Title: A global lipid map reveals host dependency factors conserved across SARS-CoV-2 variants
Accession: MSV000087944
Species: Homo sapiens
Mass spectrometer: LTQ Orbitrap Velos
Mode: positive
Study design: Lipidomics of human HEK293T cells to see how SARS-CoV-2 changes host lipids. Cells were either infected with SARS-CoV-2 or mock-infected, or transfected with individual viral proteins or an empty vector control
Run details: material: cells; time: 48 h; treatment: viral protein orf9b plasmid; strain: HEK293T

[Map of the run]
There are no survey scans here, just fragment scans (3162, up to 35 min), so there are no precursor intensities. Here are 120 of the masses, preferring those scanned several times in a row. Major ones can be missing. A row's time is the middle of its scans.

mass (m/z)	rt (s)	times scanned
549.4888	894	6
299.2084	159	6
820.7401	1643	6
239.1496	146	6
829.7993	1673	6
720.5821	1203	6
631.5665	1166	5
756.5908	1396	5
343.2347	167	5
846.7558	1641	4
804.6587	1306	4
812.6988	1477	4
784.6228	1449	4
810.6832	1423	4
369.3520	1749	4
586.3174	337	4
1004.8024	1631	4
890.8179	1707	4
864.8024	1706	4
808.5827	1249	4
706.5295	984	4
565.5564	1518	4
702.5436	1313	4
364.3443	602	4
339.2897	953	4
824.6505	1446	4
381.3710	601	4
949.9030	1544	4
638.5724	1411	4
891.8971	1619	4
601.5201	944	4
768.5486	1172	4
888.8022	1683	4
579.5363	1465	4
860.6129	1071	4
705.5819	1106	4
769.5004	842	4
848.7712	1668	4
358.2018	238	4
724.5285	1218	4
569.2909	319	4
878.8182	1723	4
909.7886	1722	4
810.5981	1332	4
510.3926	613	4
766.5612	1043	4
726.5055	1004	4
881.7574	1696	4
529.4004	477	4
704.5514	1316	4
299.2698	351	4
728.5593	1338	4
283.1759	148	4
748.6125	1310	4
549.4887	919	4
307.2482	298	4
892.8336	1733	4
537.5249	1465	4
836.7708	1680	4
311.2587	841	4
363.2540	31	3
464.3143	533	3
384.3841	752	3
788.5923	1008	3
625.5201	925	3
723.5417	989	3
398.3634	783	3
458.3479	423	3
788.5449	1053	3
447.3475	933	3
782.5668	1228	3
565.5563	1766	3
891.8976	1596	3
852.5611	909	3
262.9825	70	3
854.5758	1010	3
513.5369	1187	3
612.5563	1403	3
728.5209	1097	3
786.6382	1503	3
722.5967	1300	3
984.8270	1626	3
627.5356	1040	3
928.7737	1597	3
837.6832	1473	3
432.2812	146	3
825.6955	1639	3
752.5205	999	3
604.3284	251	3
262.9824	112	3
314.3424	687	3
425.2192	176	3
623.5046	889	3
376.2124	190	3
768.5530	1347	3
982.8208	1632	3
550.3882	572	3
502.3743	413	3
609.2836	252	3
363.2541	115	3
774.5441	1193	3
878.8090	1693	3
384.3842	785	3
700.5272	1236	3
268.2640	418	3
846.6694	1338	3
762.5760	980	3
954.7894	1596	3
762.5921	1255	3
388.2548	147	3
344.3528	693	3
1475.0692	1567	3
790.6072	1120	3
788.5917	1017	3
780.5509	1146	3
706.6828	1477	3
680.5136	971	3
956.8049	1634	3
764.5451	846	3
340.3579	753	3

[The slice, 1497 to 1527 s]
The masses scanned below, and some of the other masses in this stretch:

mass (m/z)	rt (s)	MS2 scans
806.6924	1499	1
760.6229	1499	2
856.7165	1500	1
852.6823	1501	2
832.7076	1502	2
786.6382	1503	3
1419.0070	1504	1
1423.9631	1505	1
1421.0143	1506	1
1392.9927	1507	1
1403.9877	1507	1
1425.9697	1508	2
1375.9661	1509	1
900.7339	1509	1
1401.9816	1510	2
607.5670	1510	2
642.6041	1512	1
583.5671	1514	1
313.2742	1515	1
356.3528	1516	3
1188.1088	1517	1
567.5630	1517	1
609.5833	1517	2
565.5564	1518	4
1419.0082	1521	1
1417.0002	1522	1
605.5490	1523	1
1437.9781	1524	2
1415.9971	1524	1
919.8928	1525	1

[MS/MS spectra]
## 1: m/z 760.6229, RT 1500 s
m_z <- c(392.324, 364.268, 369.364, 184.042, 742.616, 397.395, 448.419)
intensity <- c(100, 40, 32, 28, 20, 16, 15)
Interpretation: Best ion formula, uncertain: C43H87NO7P+. A better scan would help confirm this.

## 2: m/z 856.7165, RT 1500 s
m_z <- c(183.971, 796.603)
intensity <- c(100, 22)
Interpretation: Best ion formula, uncertain: C50H99NO7P+. A better scan would help confirm this. Some main peaks are unassigned, so the spectrum may be mixed.

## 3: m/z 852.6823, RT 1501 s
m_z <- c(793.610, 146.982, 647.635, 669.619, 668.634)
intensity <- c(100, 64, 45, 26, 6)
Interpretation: Likely formula C48H96NO7P ([M+Na]+, ion C48H96NNaO7P+). Class: Glycerophospholipids.
Peak formulas, by exact mass: 793.610 = C45H87NaO7P+ (loss of C3H9N); 647.635 = C43H83O3+; 146.982 = C2H5NaO4P+

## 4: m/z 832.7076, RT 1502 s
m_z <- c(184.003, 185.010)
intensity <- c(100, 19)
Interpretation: Best ion formula, uncertain: C48H97NO7P+. What was isolated is the M+2 isotope of that ion.

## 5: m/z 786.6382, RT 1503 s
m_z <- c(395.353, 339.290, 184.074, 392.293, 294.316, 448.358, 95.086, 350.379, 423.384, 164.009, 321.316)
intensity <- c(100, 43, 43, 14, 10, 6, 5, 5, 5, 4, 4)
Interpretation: Tentatively the lipid PE O-40:2 (C45H88NO7P, [M+H]+).
Peak formulas, by exact mass: 423.384 = C27H51O3+; 395.353 = C25H47O3+; 392.293 = C20H43NO4P+; 350.379 = C24H48N+; 339.290 = C21H39O3+; 321.316 = C22H41O+; 294.316 = C20H40N+; 184.074 = C5H15NO4P+; 95.086 = C7H11+

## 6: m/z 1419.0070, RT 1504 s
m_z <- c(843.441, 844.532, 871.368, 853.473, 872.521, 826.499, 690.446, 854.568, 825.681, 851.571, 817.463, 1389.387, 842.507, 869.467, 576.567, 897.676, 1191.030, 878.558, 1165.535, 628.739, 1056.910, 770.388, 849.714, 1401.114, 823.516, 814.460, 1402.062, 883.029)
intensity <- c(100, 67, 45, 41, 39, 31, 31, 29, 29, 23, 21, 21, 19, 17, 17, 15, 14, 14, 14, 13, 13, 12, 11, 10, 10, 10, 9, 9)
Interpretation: Best ion formula, uncertain: C77H146NO17P2+. Some main peaks are unassigned, so the spectrum may be mixed.

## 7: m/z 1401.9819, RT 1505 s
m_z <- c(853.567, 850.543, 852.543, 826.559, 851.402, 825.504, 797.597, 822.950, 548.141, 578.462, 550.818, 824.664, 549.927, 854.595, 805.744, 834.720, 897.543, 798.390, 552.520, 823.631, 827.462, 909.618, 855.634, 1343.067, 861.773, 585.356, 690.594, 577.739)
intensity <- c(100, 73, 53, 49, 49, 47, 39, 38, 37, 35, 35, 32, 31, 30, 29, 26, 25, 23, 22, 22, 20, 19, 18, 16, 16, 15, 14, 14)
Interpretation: Best ion formula, uncertain: C77H143O17P2+. This ion alone may not settle the call. Some main peaks are unassigned, so the spectrum may be mixed.

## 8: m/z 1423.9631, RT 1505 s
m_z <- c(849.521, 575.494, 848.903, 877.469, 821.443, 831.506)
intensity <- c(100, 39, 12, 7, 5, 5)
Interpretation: Best ion formula, uncertain: C77H142NaO17P2+. A better scan would help confirm this. Some main peaks are unassigned, so the spectrum may be mixed.

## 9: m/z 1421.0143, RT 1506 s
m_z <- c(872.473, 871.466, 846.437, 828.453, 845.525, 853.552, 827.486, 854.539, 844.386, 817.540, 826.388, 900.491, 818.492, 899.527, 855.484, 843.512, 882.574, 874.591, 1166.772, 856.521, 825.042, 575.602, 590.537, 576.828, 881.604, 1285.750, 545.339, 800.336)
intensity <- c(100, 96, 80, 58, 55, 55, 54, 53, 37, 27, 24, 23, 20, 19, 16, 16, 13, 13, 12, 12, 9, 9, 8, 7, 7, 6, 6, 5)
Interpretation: Best ion formula, uncertain: C77H146NO17P2+. What was isolated is the M+2 isotope of that ion.

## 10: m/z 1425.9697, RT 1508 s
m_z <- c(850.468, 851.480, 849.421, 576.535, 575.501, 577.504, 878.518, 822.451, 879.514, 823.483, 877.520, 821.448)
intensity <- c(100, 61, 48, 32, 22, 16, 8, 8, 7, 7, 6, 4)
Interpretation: Best ion formula, uncertain: C77H142NaO17P2+. What was isolated is the M+2 isotope of that ion.

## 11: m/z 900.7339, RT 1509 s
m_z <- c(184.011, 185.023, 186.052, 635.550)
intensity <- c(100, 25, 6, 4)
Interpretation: Best ion formula, uncertain: C52H101NO8P+. What was isolated is the M+2 isotope of that ion.

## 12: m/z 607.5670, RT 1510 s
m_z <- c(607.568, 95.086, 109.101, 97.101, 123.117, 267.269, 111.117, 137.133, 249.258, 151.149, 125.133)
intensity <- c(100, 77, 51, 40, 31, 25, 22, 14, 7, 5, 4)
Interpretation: Ion formula C39H75O4+; adduct and structure open. Class: Glycerolipids.
Peak formulas, by exact mass: 607.568 = C39H75O4+ (precursor); 267.269 = C18H35O+; 249.258 = C18H33+; 151.149 = C11H19+; 137.133 = C10H17+; 125.133 = C9H17+; 123.117 = C9H15+; 111.117 = C8H15+; 109.101 = C8H13+; 97.101 = C7H13+; 95.086 = C7H11+

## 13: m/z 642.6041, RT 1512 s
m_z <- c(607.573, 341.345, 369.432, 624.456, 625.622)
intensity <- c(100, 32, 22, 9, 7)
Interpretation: Ion formula C39H80NO5+; adduct and structure open.

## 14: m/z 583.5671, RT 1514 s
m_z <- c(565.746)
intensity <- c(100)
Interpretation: Ion formula C37H75O4+; adduct and structure open. A better scan would help confirm this. Some main peaks are unassigned, so the spectrum may be mixed.

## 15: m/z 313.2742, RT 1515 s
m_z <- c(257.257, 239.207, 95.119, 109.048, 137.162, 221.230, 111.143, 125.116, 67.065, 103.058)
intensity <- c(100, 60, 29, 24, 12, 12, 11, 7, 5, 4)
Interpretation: Best ion formula, uncertain: C19H37O3+. A better scan would help confirm this. Some main peaks are unassigned, so the spectrum may be mixed.

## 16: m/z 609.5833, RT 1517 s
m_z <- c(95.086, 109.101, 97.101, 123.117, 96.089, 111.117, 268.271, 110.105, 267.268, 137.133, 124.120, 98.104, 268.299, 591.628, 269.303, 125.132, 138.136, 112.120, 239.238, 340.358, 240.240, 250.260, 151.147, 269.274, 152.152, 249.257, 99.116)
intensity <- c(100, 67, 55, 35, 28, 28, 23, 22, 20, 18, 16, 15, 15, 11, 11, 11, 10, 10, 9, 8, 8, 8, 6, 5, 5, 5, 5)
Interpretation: Best ion formula, uncertain: C39H77O4+.
Peak formulas, by exact mass: 267.268 = C18H35O+; 249.257 = C18H33+; 239.238 = C16H31O+; 151.147 = C11H19+; 137.133 = C10H17+; 125.132 = C9H17+; 123.117 = C9H15+; 111.117 = C8H15+; 109.101 = C8H13+; 99.116 = C7H15+; 97.101 = C7H13+; 95.086 = C7H11+

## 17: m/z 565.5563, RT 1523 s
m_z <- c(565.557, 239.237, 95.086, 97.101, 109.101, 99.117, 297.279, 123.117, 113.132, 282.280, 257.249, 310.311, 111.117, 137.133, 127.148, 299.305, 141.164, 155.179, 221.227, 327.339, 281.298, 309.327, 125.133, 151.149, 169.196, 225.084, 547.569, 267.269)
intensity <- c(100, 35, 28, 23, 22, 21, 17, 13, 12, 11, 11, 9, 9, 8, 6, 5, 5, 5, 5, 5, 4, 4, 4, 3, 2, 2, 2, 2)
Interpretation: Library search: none. Candidate ion formulas, none certain: C37H73O3+ 0.79. Top candidate: [M+H]+ of C37H72O3. If C37H73O3+: fragment formulas: 297.279 C19H37O2+, 267.269 C18H35O+, 257.249 C16H33O2+, 239.237 C16H31O+, 221.227 C16H29+, 169.196 C12H25+, 155.179 C11H23+, 151.149 C11H19+, 141.164 C10H21+, 137.133 C10H17+, 127.148 C9H19+, 125.133 C9H17+, 123.117 C9H15+, 113.132 C8H17+, 111.117 C8H15+, 109.101 C8H13+, 99.117 C7H15+, 97.101 C7H13+, 95.086 C7H11+.

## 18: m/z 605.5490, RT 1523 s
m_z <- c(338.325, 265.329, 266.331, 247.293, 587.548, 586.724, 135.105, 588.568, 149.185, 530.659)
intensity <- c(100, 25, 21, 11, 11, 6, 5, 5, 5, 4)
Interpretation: Best ion formula, uncertain: C37H74NaO4+. This ion alone may not settle the call.

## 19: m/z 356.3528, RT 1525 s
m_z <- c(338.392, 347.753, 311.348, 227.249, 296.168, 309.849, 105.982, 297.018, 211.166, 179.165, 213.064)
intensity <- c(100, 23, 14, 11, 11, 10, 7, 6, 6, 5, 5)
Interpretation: Best ion formula, uncertain: C22H46NO2+. Some main peaks are unassigned, so the spectrum may be mixed.

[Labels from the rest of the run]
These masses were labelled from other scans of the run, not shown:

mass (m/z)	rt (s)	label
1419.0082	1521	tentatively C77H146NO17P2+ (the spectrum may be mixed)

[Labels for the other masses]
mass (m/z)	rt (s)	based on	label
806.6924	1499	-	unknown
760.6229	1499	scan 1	tentatively C43H87NO7P+
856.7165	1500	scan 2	tentatively C50H99NO7P+ (the spectrum may be mixed)
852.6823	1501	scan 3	probably C48H96NO7P [M+Na]+
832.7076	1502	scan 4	perhaps an isotope peak of C48H97NO7P+
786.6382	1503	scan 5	tentatively PE O-40:2, C45H88NO7P [M+H]+
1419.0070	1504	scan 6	tentatively C77H146NO17P2+ (the spectrum may be mixed)
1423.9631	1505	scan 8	tentatively C77H142NaO17P2+ (the spectrum may be mixed)
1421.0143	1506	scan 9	perhaps an isotope peak of C77H146NO17P2+
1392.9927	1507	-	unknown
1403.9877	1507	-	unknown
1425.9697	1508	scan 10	perhaps an isotope peak of C77H142NaO17P2+
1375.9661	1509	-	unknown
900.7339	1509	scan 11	perhaps an isotope peak of C52H101NO8P+
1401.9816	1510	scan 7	tentatively C77H143O17P2+ (the spectrum may be mixed)
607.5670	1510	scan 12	C39H75O4+
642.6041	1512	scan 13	probably C39H80NO5+
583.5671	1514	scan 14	probably C37H75O4+ (the spectrum may be mixed)
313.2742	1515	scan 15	tentatively C19H37O3+ (the spectrum may be mixed)
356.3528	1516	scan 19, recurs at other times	tentatively C22H46NO2+ (the spectrum may be mixed) (perhaps background, or a peak's tail)
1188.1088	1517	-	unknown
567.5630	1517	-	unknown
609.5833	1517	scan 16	tentatively C39H77O4+
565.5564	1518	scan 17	unknown
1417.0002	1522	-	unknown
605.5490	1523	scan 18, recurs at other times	tentatively C37H74NaO4+ (perhaps background, or a peak's tail)
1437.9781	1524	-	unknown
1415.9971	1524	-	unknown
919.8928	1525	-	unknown